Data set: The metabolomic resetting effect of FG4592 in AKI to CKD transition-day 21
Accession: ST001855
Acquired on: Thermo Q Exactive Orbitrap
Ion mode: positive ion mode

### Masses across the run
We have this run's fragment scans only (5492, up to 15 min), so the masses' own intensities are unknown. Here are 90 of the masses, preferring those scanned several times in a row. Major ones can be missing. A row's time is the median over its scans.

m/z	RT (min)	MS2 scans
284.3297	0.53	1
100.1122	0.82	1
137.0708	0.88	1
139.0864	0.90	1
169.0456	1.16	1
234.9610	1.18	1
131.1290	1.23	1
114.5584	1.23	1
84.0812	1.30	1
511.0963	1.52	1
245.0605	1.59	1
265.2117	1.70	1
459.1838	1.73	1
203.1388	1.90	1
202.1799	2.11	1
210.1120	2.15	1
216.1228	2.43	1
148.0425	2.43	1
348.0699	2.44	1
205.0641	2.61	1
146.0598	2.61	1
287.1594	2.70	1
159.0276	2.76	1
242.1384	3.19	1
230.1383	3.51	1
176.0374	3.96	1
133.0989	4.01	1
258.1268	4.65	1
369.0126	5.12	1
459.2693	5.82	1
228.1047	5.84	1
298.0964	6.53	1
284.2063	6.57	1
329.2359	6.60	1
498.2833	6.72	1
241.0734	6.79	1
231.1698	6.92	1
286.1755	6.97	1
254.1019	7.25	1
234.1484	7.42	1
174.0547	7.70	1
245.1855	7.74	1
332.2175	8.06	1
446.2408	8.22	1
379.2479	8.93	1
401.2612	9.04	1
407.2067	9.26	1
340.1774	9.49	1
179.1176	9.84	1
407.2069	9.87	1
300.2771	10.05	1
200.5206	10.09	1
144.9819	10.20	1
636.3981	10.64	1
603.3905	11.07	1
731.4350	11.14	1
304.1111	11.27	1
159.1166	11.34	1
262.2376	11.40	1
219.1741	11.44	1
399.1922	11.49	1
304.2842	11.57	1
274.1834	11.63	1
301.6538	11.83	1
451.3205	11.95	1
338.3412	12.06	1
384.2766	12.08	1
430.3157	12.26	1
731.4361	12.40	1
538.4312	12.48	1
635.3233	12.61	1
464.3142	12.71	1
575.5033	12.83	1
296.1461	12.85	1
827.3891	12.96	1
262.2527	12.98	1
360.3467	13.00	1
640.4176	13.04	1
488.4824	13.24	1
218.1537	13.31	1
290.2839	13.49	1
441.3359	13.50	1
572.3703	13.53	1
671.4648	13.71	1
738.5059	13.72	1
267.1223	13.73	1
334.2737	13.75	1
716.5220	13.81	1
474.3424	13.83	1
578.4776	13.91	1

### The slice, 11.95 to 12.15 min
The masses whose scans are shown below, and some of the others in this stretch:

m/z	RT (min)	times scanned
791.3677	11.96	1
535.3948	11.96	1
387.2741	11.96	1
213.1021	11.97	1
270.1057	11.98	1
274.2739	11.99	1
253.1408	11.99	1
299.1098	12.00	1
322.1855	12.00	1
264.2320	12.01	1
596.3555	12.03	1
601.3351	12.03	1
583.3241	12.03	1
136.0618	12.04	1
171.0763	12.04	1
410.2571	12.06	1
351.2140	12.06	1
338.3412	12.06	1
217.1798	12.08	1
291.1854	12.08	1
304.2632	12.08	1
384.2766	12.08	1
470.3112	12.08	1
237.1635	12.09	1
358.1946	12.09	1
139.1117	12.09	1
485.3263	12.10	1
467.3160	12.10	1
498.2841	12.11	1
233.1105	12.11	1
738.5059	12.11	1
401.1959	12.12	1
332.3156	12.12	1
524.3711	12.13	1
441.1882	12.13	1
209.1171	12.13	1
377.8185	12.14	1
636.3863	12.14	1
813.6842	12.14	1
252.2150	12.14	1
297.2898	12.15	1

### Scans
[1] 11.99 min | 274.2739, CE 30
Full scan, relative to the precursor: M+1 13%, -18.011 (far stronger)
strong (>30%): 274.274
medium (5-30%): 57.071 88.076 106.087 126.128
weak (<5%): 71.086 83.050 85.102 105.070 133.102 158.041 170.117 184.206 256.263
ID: The ion is C16H36NO2+. Confidence 1.00.
Peaks:
  57.071 C4H9+
  71.086 C5H11+
  83.050 C5H7O+
  85.102 C6H13+
  184.206 C12H26N+ (C4H10O2 lost)
  274.274 C16H36NO2+ precursor

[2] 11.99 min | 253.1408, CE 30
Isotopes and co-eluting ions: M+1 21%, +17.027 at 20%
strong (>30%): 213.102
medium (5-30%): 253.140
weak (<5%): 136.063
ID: Tentative composition C12H22NaO4+. The call may need more than this one scan. Much of the strong signal is not assigned to this ion.

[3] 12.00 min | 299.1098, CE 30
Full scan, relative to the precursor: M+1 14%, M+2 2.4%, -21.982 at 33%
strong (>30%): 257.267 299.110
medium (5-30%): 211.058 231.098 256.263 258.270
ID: The ion is C12H20NaO7+. Much of the strong signal is not assigned to this ion.

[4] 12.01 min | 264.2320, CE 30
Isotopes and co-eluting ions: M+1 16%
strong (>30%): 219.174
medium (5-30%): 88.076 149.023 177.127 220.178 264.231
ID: The ion is C17H30NO+. Confidence 0.99.
Peaks:
  88.076 C4H10NO+
  177.127 C12H17O+ (C5H13N lost)
  219.174 C15H23O+ (C2H7N lost)
  264.231 C17H30NO+ precursor

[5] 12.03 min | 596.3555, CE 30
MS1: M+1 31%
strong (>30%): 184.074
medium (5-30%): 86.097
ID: Likely the lipid PC 20:1;O2 (C28H54NO10P, [M+H]+). Confidence 0.77.
Peaks:
  86.097 C5H12N+
  184.074 C5H15NO4P+

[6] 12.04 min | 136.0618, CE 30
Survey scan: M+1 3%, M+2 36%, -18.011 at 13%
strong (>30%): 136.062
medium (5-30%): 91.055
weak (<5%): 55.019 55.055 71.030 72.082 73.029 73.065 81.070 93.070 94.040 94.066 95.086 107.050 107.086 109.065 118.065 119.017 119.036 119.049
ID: Tentative composition C5H6N5+.

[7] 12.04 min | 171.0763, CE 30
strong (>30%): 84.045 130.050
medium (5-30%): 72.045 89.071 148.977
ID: The ion is C7H11N2O3+. Confidence 1.00.
Peaks:
  72.045 C3H6NO+ (C4H5NO2 lost)
  84.045 C4H6NO+ (C3H5NO2 lost)
  89.071 C3H9N2O+ (C4H2O2 lost)
  130.050 C5H8NO3+ (C2H3N lost)

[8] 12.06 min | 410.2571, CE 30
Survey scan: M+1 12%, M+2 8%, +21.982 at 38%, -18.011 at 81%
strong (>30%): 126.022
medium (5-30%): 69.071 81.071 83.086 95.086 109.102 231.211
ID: Formula candidates: C19H40NO6S+, score 0.76. Under C19H40NO6S+: assigned ions: 231.211 C17H27+, 109.102 C8H13+, 95.086 C7H11+, 83.086 C6H11+, 81.071 C6H9+, 69.071 C5H9+.

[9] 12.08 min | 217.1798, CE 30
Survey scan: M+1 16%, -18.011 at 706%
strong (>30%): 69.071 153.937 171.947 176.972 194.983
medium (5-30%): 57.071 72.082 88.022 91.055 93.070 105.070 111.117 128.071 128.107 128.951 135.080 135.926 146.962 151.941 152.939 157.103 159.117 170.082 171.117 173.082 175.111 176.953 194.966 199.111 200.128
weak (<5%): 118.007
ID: Ion C12H25O3+, likely [M+H]+ of C12H24O3; structure open. Much of the strong signal is not assigned to this ion.

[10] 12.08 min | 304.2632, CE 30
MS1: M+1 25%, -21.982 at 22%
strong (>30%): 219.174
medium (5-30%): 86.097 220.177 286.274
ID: Ion C20H34NO+, likely [M+H]+ of C20H33NO; structure open. Confidence 0.96.
Peaks:
  86.097 C5H12N+
  219.174 C15H23O+ (C5H11N lost)
Structure candidates for C20H33NO [M+H]+, most likely first:
  2,6-ditert-butyl-4-(piperidin-1-ylmethyl)phenol, CC(C)(C)c1cc(CN2CCCCC2)cc(C(C)(C)C)c1O, p=39%
  2,6-ditert-butyl-4-[(cyclopentylamino)methyl]phenol, CC(C)(C)c1cc(CNC2CCCC2)cc(C(C)(C)C)c1O, p=4%
  not listed, p=57%

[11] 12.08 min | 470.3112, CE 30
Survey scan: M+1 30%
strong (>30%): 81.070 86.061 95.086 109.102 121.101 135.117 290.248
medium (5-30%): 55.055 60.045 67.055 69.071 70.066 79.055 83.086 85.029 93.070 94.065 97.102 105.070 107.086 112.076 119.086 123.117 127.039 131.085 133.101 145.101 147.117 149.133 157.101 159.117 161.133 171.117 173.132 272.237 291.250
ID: The ion is C25H44NO7+. Confidence 0.99.
Peaks:
  55.055 C4H7+
  60.045 C2H6NO+
  67.055 C5H7+
  69.071 C5H9+
  70.066 C4H8N+
  79.055 C6H7+
  81.070 C6H9+
  83.086 C6H11+
  85.029 C4H5O2+
  86.061 C4H8NO+
  93.070 C7H9+
  94.065 C6H8N+
  95.086 C7H11+
  97.102 C7H13+
  105.070 C8H9+
  107.086 C8H11+
  109.102 C8H13+
  112.076 C6H10NO+
  119.086 C9H11+
  121.101 C9H13+
  123.117 C9H15+
  127.039 C6H7O3+
  131.085 C10H11+
  133.101 C10H13+
  135.117 C10H15+
  145.101 C11H13+
  147.117 C11H15+
  149.133 C11H17+
  157.101 C12H13+
  159.117 C12H15+
  161.133 C12H17+
  171.117 C13H15+
  173.132 C13H17+
  272.237 C19H30N+
  290.248 C19H32NO+

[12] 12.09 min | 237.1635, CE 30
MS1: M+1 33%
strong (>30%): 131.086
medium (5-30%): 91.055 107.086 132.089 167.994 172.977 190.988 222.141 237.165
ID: Tentative composition C18H21+. The call may need more than this one scan. Confidence 0.79.
Peaks:
  91.055 C7H7+
  107.086 C8H11+
  131.086 C10H11+
  237.165 C18H21+ precursor

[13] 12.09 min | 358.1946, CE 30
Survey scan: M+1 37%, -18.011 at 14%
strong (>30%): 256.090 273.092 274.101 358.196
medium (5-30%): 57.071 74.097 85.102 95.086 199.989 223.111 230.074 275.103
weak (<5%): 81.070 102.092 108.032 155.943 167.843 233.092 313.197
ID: Fragments with one fitting formula: 95.086 C7H11+, 74.097 C4H12N+.

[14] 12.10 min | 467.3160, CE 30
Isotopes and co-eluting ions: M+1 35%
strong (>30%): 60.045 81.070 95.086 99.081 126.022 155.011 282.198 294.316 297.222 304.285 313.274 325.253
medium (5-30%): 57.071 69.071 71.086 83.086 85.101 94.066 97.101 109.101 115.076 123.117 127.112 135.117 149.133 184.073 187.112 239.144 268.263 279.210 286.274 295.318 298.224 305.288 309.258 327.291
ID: Fragments with one fitting formula: 149.133 C11H17+, 135.117 C10H15+, 127.112 C8H15O+, 123.117 C9H15+, 115.076 C6H11O2+, 109.101 C8H13+, 99.081 C6H11O+, 97.101 C7H13+, 95.086 C7H11+, 94.066 C6H8N+, 85.101 C6H13+, 83.086 C6H11+, 81.070 C6H9+.

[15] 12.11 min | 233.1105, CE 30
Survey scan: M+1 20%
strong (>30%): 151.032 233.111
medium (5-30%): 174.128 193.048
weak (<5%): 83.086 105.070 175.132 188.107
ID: Ion C13H17N2S+, likely [M+H]+ of C13H16N2S; structure open. Confidence 0.96.
Peaks:
  83.086 C6H11+
  105.070 C8H9+
  151.032 C7H7N2S+ (C6H10 lost)
  174.128 C12H16N+ (CHNS lost)
  233.111 C13H17N2S+ precursor
Structure candidates for C13H16N2S [M+H]+, most likely first:
  N-Cyclohexyl-1,3-benzothiazol-2-amine, c1ccc2sc(NC3CCCCC3)nc2c1, p=30%
  not listed, p=70%

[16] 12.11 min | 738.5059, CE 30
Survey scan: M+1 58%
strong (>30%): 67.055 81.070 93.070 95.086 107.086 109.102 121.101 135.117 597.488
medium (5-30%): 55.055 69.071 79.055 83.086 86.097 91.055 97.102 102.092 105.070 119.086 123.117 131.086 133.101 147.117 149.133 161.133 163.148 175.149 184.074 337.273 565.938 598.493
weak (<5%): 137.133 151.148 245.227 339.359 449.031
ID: The ion is C41H73NO8P+. Confidence 1.00. Class: Glycerophospholipids.
Peaks:
  55.055 C4H7+
  67.055 C5H7+
  69.071 C5H9+
  79.055 C6H7+
  81.070 C6H9+
  83.086 C6H11+
  86.097 C5H12N+
  91.055 C7H7+
  93.070 C7H9+
  95.086 C7H11+
  97.102 C7H13+
  102.092 C5H12NO+
  105.070 C8H9+
  107.086 C8H11+
  109.102 C8H13+
  119.086 C9H11+
  121.101 C9H13+
  123.117 C9H15+
  131.086 C10H11+
  133.101 C10H13+
  135.117 C10H15+
  137.133 C10H17+
  147.117 C11H15+
  149.133 C11H17+
  151.148 C11H19+
  161.133 C12H17+
  163.148 C12H19+
  175.149 C13H19+
  184.074 C5H15NO4P+
  245.227 C18H29+
  337.273 C21H37O3+

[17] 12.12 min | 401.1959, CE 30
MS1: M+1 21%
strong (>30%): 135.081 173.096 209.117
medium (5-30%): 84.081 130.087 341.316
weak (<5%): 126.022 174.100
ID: Ion C23H29O6+, likely [M+H]+ of C23H28O6; structure open. Confidence 0.78. Class: Benzene and substituted derivatives.
Peaks:
  135.081 C9H11O+
  173.096 C12H13O+
  209.117 C12H17O3+

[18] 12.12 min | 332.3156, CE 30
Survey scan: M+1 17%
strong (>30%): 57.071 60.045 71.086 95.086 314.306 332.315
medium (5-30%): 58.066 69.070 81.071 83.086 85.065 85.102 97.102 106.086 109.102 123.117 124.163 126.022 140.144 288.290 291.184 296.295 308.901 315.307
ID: The ion is C19H42NO3+. Confidence 0.99.
Peaks:
  57.071 C4H9+
  69.070 C5H9+
  71.086 C5H11+
  81.071 C6H9+
  83.086 C6H11+
  85.065 C5H9O+
  85.102 C6H13+
  95.086 C7H11+
  97.102 C7H13+
  109.102 C8H13+
  123.117 C9H15+
  288.290 C17H38NO2+ (C2H4O lost)
  296.295 C19H38NO+ (2 H2O lost)
  314.306 C19H40NO2+ (H2O lost)
  332.315 C19H42NO3+ precursor

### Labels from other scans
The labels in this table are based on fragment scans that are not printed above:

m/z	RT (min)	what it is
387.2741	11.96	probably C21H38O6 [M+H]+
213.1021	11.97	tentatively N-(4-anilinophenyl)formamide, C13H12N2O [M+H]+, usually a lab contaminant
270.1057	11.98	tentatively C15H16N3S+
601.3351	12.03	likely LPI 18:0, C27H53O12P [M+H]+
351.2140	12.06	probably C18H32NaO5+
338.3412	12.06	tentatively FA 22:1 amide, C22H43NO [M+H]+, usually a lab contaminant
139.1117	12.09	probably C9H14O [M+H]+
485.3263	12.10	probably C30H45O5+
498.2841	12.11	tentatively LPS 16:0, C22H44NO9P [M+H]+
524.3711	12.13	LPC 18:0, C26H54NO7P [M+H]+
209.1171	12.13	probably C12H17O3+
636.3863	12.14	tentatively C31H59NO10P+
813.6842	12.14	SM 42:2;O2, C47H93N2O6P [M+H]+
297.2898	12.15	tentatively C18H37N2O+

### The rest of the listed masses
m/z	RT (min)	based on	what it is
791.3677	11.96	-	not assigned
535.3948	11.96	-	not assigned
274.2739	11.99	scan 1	C16H36NO2+
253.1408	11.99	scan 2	tentatively C12H22NaO4+ (the spectrum may be mixed)
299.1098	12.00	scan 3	probably C12H20NaO7+ (the spectrum may be mixed)
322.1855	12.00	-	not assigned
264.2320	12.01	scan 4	C17H30NO+
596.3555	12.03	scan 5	likely PC 20:1;O2, C28H54NO10P [M+H]+
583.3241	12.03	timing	probably [M+H-H2O]+ of the molecule that gives 601.3351 (likely LPI 18:0)
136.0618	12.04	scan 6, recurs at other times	tentatively C5H6N5+ (perhaps background, or a peak's tail)
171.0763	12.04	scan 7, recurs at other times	C7H11N2O3+ (perhaps background, or a peak's tail)
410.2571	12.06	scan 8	not assigned
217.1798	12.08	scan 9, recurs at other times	probably C12H24O3 [M+H]+ (the spectrum may be mixed) (perhaps background, or a peak's tail)
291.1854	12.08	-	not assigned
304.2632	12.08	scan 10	probably C20H33NO [M+H]+
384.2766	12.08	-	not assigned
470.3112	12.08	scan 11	C25H44NO7+
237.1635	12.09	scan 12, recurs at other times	tentatively C18H21+ (perhaps background, or a peak's tail)
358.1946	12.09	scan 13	not assigned
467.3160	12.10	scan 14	not assigned
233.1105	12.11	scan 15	probably C13H16N2S [M+H]+
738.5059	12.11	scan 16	C41H73NO8P+
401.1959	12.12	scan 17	probably C23H28O6 [M+H]+
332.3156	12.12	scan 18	C19H42NO3+
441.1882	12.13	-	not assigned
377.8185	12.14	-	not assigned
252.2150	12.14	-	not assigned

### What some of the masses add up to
- At 12.03 min, 2 masses probably come from one molecule, likely LPI 18:0 (C27H53O12P): 601.3351 [M+H]+ and 583.3241 [M+H-H2O]+.